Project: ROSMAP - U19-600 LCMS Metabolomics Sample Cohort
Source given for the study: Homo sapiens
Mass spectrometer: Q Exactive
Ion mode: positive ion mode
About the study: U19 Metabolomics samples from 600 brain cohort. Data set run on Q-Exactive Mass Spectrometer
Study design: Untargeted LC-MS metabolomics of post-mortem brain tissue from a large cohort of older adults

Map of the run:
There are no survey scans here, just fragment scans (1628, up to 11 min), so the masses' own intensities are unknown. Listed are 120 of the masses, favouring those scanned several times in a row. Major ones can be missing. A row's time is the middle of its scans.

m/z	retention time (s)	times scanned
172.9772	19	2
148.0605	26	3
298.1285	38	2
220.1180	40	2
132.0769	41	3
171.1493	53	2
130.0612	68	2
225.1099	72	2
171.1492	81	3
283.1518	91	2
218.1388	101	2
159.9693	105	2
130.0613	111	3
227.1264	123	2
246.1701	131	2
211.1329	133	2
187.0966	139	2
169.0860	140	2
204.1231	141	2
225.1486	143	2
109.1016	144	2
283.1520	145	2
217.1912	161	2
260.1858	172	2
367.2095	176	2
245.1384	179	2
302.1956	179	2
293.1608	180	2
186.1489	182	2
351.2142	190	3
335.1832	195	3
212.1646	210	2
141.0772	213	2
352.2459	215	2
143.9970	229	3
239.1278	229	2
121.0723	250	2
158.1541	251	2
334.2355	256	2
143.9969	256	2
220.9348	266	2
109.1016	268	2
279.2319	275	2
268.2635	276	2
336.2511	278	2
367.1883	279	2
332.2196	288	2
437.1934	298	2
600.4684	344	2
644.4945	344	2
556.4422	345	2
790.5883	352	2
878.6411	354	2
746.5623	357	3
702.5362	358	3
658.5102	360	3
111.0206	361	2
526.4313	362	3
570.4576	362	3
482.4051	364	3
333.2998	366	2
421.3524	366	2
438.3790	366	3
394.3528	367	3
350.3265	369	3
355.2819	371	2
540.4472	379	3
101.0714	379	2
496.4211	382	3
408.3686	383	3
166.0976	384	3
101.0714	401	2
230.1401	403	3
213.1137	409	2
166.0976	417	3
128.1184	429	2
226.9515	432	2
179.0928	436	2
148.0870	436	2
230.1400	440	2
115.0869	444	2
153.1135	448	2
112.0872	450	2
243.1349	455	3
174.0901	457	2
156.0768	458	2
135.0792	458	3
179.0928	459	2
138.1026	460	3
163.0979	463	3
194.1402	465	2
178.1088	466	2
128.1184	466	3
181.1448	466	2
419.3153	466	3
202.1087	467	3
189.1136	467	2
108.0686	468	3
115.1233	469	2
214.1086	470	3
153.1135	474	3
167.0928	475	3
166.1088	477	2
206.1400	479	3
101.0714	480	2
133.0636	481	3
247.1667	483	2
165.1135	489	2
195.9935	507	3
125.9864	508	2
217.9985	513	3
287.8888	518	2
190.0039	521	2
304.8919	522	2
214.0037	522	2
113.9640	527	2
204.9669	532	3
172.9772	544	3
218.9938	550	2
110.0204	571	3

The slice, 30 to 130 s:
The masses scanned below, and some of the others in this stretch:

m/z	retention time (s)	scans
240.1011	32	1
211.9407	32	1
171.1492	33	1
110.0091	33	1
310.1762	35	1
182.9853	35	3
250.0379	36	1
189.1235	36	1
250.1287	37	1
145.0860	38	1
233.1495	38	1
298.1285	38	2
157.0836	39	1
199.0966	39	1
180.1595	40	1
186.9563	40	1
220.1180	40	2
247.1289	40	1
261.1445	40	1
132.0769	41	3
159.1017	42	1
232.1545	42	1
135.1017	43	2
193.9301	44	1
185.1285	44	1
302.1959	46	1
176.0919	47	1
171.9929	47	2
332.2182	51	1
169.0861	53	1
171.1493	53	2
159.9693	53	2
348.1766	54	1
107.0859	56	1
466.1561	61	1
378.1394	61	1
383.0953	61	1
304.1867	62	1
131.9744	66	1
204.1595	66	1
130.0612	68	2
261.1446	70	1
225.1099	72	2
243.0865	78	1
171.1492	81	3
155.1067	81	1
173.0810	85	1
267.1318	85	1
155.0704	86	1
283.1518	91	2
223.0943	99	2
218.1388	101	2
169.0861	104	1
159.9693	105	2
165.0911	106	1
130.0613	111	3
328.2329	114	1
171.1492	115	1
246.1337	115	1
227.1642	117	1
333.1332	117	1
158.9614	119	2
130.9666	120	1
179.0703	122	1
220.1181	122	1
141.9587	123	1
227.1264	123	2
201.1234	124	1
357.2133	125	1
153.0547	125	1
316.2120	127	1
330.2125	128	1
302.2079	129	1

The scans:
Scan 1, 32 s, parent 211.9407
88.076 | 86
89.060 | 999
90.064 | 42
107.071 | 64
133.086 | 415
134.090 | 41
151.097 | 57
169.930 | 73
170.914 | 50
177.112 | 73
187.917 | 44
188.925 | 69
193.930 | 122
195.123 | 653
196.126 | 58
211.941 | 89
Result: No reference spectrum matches. Formula: undetermined. Neutral losses: H2O to 193.930.

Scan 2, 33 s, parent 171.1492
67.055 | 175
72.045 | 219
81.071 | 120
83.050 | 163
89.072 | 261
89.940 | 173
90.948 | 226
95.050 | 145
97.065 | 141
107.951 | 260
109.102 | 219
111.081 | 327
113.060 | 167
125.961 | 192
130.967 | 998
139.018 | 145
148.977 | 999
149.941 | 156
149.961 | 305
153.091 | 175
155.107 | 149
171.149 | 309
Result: Tentative composition C9H19N2O+. Much of the strong signal is not assigned to this ion.

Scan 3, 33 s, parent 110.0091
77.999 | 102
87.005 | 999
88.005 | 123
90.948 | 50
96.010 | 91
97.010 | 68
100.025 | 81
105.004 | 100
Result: Likely magnesium adduct ion: MgC3H4NO2+. Confidence 0.94.

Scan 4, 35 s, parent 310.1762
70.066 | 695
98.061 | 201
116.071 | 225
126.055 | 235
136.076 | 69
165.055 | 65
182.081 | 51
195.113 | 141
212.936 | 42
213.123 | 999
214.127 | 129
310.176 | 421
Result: [M+H]+ of C15H23N3O4; probably Pro-Pro-Pro, O=C(O)C1CCCN1C(=O)C1CCCN1C(=O)C1CCCN1 or a near isomer. Confidence 0.77. Class: Polypeptides.
Peaks: 70.066 C4H8N+ | 98.061 C5H8NO+ | 116.071 C5H10NO2+ | 126.055 C6H8NO2+ | 136.076 C8H10NO+ | 165.055 C9H9O3+ | 182.081 C9H12NO3+ | 195.113 C10H15N2O2+ | 213.123 C10H17N2O3+ | 310.176 C15H24N3O4+ (precursor)

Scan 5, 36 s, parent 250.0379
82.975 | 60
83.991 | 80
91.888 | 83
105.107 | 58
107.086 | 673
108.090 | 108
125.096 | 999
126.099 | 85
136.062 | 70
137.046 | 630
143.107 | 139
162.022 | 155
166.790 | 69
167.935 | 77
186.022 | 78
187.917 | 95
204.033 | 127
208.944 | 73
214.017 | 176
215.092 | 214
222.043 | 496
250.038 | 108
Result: Tentative composition C8H12NO6S+. Another ion of the same compound would help confirm this. Confidence 0.87.
Peaks: 83.991 C3H2NS+ | 107.086 C8H11+ | 137.046 C4H9O5+ | 162.022 C5H8NO3S+ | 186.022 C7H8NO3S+ | 204.033 C7H10NO4S+ | 214.017 C8H8NO4S+ | 222.043 C7H12NO5S+ | 250.038 C8H12NO6S+ (precursor)

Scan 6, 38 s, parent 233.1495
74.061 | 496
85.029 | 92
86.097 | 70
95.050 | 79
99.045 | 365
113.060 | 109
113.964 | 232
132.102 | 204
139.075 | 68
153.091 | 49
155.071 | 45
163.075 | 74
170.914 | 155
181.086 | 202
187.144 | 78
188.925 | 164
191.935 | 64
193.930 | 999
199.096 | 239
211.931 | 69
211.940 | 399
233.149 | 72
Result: Likely formula C10H20N2O4 ([M+H]+, ion C10H21N2O4+). Much of the strong signal is not assigned to this ion.

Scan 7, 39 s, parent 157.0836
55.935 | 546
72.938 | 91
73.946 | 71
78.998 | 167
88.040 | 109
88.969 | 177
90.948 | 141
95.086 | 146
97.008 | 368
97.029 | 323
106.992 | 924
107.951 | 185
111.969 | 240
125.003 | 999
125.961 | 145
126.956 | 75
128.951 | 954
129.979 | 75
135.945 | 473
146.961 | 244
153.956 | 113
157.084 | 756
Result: Tentative composition C6H14NaO3+. Another ion of the same compound would help confirm this. Much of the strong signal is not assigned to this ion.

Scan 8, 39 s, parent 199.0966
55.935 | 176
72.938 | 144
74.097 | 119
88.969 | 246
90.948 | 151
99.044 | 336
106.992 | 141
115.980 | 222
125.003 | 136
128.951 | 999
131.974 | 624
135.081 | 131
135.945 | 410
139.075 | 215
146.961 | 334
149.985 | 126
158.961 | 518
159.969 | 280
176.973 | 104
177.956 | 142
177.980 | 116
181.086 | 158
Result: Composition C10H15O4+; not identified further. A better scan would help confirm this. Much of the strong signal is not assigned to this ion.

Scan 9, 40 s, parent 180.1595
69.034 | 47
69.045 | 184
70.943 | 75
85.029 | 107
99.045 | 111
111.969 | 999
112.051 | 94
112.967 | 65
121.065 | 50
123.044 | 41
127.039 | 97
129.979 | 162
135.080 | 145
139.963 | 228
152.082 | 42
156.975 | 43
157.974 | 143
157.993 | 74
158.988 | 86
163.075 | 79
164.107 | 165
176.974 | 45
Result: Likely inorganic or metal-containing ion. A better scan would help confirm this. Confidence 0.78.

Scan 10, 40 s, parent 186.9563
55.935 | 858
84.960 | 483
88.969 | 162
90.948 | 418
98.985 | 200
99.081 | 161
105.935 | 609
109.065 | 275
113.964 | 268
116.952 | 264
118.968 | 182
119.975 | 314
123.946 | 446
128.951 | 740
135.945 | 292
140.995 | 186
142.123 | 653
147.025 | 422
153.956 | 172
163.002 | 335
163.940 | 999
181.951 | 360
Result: Likely inorganic or metal-containing ion. Confidence 0.80.

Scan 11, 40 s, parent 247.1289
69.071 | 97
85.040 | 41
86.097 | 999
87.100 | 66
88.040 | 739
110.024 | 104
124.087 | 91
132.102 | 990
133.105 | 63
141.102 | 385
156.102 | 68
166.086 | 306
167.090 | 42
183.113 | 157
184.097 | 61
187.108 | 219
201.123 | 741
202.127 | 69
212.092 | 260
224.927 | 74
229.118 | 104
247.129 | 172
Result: Likely formula C10H18N2O5 ([M+H]+, ion C10H19N2O5+). Confidence 0.98. Class: Carboxylic acids and derivatives.
Peaks: 69.071 C5H9+ | 85.040 C3H5N2O+ | 86.097 C5H12N+ | 88.040 C3H6NO2+ | 110.024 C5H4NO2+ | 132.102 C6H14NO2+ | 141.102 C7H13N2O+ | 156.102 C8H14NO2+ | 166.086 C9H12NO2+ | 183.113 C9H15N2O2+ | 184.097 C9H14NO3+ | 187.108 C8H15N2O3+ | 201.123 C9H17N2O3+ | 212.092 C10H14NO4+ | 247.129 C10H19N2O5+ (precursor)

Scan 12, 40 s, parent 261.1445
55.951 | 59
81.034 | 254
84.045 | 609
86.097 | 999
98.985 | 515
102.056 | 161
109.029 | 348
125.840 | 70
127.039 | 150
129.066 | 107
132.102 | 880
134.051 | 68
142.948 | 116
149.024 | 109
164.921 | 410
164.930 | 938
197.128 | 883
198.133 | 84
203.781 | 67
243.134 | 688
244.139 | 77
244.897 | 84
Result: Tentatively Glu-Leu, CC(C)CC(NC(=O)C(N)CCC(=O)O)C(=O)O or a related isomer (C11H20N2O5, [M+H]+). Confidence 0.52. Class: Carboxylic acids and derivatives.
Candidates for C11H20N2O5 [M+H]+, with the chance of each: Glu-Leu, CC(C)CC(NC(=O)C(N)CCC(=O)O)C(=O)O, p=41% | other, p=59%
Peaks: 81.034 C5H5O+ | 84.045 C4H6NO+ | 86.097 C5H12N+ | 102.056 C4H8NO2+ | 109.029 C6H5O2+ | 127.039 C6H7O3+ | 129.066 C5H9N2O2+ | 132.102 C6H14NO2+ | 197.128 C10H17N2O2+ | 243.134 C11H19N2O4+

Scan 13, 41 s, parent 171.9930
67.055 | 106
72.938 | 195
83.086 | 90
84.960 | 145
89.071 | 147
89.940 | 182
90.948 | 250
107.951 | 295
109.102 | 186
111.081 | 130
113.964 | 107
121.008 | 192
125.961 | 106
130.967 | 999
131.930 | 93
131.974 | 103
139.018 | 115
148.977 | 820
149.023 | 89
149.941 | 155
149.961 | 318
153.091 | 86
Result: Likely inorganic or metal-containing ion. Confidence 0.80.

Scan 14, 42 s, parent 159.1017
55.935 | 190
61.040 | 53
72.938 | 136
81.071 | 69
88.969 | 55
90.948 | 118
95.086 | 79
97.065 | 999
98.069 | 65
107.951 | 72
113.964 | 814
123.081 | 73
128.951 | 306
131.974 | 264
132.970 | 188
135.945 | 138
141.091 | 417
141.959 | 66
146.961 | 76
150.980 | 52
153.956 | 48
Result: Likely formula C8H14O3 ([M+H]+, ion C8H15O3+). Much of the strong signal is not assigned to this ion.

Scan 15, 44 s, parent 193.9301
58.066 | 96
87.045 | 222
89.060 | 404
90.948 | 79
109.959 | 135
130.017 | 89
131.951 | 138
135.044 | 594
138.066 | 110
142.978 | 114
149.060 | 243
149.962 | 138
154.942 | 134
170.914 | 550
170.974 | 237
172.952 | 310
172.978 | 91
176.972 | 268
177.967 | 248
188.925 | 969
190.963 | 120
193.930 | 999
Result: Likely inorganic or metal-containing ion. Confidence 0.80.

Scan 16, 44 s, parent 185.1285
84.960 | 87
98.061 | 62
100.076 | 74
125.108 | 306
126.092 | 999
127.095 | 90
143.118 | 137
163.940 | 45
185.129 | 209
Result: [M+H]+ of C9H16N2O2; best candidate, uncertain: N-[3-(2-oxopyrrolidin-1-yl)propyl]acetamide, CC(=O)NCCCN1CCCC1=O. Confidence 0.50.
Candidates for C9H16N2O2 [M+H]+, with the chance of each: N-[3-(2-oxopyrrolidin-1-yl)propyl]acetamide, CC(=O)NCCCN1CCCC1=O, p=50% | other, p=50%
Peaks: 98.061 C5H8NO+ | 100.076 C5H10NO+ | 125.108 C7H13N2+ | 126.092 C7H12NO+ | 143.118 C7H15N2O+ | 185.129 C9H17N2O2+ (precursor)

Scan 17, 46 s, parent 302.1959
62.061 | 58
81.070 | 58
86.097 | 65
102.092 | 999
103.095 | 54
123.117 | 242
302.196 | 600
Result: [M+H]+ of C15H27NO5; best candidate, uncertain: CC1(C)CC(OC(=O)CCC(=O)O)CC(C)(C)N1CCO. Confidence 0.70.
Candidates for C15H27NO5 [M+H]+, with the chance of each: CC1(C)CC(OC(=O)CCC(=O)O)CC(C)(C)N1CCO, p=70% | other, p=30%
Peaks: 62.061 C2H8NO+ | 81.070 C6H9+ | 86.097 C5H12N+ | 102.092 C5H12NO+ | 123.117 C9H15+ | 302.196 C15H28NO5+ (precursor)

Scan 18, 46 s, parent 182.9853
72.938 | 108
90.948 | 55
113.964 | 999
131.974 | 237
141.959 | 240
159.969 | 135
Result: Likely inorganic or metal-containing ion. Confidence 0.80.

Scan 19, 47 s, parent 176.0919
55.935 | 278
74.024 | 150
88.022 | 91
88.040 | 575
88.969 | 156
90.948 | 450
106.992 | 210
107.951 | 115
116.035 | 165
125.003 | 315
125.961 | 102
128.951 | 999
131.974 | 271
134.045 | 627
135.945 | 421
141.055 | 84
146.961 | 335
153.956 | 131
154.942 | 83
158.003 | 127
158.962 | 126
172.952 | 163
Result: Likely formula C7H13NO4 ([M+H]+, ion C7H14NO4+). Much of the strong signal is not assigned to this ion.

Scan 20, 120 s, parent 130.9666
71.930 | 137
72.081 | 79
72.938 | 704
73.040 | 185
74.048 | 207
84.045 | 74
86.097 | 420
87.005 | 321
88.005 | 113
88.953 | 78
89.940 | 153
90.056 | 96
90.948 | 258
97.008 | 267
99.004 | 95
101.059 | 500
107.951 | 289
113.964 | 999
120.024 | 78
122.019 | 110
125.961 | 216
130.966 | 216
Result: Likely iron adduct ion: FeC2H5NO2+. Confidence 0.97.

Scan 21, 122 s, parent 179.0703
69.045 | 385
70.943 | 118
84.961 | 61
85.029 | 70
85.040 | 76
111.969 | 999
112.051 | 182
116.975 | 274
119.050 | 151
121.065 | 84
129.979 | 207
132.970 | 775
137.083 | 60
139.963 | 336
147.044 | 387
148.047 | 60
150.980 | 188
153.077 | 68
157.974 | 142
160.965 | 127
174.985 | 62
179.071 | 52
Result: Likely calcium adduct ion: CaC5H14N3Na+. Confidence 0.54.

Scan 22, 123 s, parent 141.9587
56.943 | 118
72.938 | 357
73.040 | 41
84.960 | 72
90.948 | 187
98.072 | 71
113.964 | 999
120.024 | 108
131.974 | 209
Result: Likely inorganic or metal-containing ion. Confidence 0.80.

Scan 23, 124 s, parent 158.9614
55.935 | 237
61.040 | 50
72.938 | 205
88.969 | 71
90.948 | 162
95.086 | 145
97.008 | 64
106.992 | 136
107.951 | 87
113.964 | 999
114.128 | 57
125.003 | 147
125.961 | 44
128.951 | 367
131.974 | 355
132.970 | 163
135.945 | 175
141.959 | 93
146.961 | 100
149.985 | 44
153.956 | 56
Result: Likely salt cluster ion. Confidence 0.80.

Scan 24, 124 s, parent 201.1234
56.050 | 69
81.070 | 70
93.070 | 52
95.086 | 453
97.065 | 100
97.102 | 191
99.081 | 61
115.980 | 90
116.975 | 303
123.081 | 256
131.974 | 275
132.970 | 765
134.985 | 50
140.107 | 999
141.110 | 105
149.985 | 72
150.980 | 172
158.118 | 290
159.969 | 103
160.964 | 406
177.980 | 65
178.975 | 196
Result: Tentative composition C9H17N2O3+. Much of the strong signal is not assigned to this ion.

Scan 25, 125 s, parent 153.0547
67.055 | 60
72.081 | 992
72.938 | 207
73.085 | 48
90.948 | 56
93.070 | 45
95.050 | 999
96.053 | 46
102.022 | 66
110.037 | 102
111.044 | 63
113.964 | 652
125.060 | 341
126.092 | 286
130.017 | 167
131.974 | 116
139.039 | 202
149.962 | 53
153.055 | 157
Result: Likely formula C8H8O3 ([M+H]+, ion C8H9O3+). Much of the strong signal is not assigned to this ion.

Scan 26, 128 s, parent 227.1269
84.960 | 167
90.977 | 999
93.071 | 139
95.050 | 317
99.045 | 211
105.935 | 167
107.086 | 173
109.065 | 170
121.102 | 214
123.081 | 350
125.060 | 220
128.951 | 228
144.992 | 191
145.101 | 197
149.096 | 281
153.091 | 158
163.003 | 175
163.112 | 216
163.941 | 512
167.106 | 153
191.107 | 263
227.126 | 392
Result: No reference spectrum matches. Formula: undetermined. Neutral losses: 2 H2O to 191.107, C2H4O2 to 167.106, CH2O2 + H2O to 163.112. Fragments with one fitting formula: 153.091 C9H13O2+, 149.096 C10H13O+, 125.060 C7H9O2+, 123.081 C8H11O+, 121.102 C9H13+, 109.065 C7H9O+, 107.086 C8H11+, 99.045 C5H7O2+, 95.050 C6H7O+.

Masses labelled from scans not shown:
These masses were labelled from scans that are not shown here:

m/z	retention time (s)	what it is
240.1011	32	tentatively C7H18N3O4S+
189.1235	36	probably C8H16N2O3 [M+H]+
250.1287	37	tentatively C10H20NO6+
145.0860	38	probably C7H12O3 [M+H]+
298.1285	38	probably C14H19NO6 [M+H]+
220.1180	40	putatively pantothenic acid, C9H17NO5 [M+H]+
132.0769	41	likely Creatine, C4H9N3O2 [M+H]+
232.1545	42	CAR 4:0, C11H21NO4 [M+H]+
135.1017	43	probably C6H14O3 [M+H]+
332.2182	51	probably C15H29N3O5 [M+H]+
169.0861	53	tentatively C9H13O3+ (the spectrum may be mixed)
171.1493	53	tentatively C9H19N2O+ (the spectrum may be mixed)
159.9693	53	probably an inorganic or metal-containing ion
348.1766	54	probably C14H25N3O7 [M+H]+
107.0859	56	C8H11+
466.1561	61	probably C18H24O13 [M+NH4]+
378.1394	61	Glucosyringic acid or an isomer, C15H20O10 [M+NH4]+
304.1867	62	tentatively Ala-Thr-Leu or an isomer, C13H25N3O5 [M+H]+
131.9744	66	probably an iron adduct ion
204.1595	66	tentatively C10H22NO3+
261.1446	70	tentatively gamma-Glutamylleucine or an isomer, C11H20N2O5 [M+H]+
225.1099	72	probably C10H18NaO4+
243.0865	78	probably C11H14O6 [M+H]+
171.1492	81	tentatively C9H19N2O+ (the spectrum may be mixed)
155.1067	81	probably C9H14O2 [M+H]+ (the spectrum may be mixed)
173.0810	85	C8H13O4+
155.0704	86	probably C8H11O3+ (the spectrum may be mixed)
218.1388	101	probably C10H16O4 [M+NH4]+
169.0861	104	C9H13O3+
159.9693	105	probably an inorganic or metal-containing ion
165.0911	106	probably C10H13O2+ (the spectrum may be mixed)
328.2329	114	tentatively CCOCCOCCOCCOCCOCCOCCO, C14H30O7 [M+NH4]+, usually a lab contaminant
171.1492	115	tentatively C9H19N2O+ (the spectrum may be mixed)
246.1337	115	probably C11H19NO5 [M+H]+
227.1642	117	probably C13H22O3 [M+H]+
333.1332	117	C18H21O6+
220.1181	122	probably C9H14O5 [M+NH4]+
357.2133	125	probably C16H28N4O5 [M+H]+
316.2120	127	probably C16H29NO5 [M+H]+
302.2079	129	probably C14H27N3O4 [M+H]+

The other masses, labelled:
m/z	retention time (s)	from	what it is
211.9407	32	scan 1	unknown
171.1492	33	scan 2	tentatively C9H19N2O+ (the spectrum may be mixed)
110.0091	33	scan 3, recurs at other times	probably a magnesium adduct ion (perhaps background, or a peak's tail)
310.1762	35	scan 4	likely Pro-Pro-Pro or an isomer, C15H23N3O4 [M+H]+
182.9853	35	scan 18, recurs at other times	probably an inorganic or metal-containing ion (perhaps background, or a peak's tail)
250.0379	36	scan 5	tentatively C8H12NO6S+
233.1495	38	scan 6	probably C10H20N2O4 [M+H]+ (the spectrum may be mixed)
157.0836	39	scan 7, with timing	probably [M+Na]+ of the molecule that gives 135.1017 (C6H14O3)
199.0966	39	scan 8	probably C10H15O4+ (the spectrum may be mixed)
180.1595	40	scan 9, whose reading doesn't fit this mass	unknown
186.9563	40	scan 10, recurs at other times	probably an inorganic or metal-containing ion (perhaps background, or a peak's tail)
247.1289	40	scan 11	probably C10H18N2O5 [M+H]+
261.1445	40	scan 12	tentatively Glu-Leu or an isomer, C11H20N2O5 [M+H]+
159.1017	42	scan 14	probably C8H14O3 [M+H]+ (the spectrum may be mixed)
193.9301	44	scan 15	probably an inorganic or metal-containing ion
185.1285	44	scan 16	tentatively N-[3-(2-oxopyrrolidin-1-yl)propyl]acetamide, C9H16N2O2 [M+H]+
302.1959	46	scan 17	tentatively CC1(C)CC(OC(=O)CCC(=O)O)CC(C)(C)N1CCO, C15H27NO5 [M+H]+, usually a lab contaminant
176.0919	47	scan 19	probably C7H13NO4 [M+H]+ (the spectrum may be mixed)
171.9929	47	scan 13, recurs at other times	probably an inorganic or metal-containing ion (perhaps background, or a peak's tail)
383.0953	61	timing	probably [M+Na]+ of the molecule that gives 378.1394 (Glucosyringic acid or an isomer)
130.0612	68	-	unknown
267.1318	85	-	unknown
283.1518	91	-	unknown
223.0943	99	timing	probably [M+Na]+ of the molecule that gives 218.1388 (C10H16O4)
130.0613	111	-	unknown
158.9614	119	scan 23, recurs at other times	probably a salt cluster ion (perhaps background, or a peak's tail)
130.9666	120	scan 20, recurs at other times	probably an iron adduct ion (perhaps background, or a peak's tail)
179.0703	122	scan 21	probably a calcium adduct ion
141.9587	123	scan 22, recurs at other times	probably an inorganic or metal-containing ion (perhaps background, or a peak's tail)
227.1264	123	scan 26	unknown
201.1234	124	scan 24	tentatively C9H17N2O3+ (the spectrum may be mixed)
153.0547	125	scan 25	probably C8H8O3 [M+H]+ (the spectrum may be mixed)
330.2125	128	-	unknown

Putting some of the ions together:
- At 43 s, 2 masses probably come from one molecule, C6H14O3: 135.1017 [M+H]+ and 157.0836 [M+Na]+.
- At 61 s, 2 masses probably come from one molecule, Glucosyringic acid or an isomer (C15H20O10): 378.1394 [M+NH4]+ and 383.0953 [M+Na]+.
- At 101 s, 2 masses probably come from one molecule, C10H16O4: 218.1388 [M+NH4]+ and 223.0943 [M+Na]+.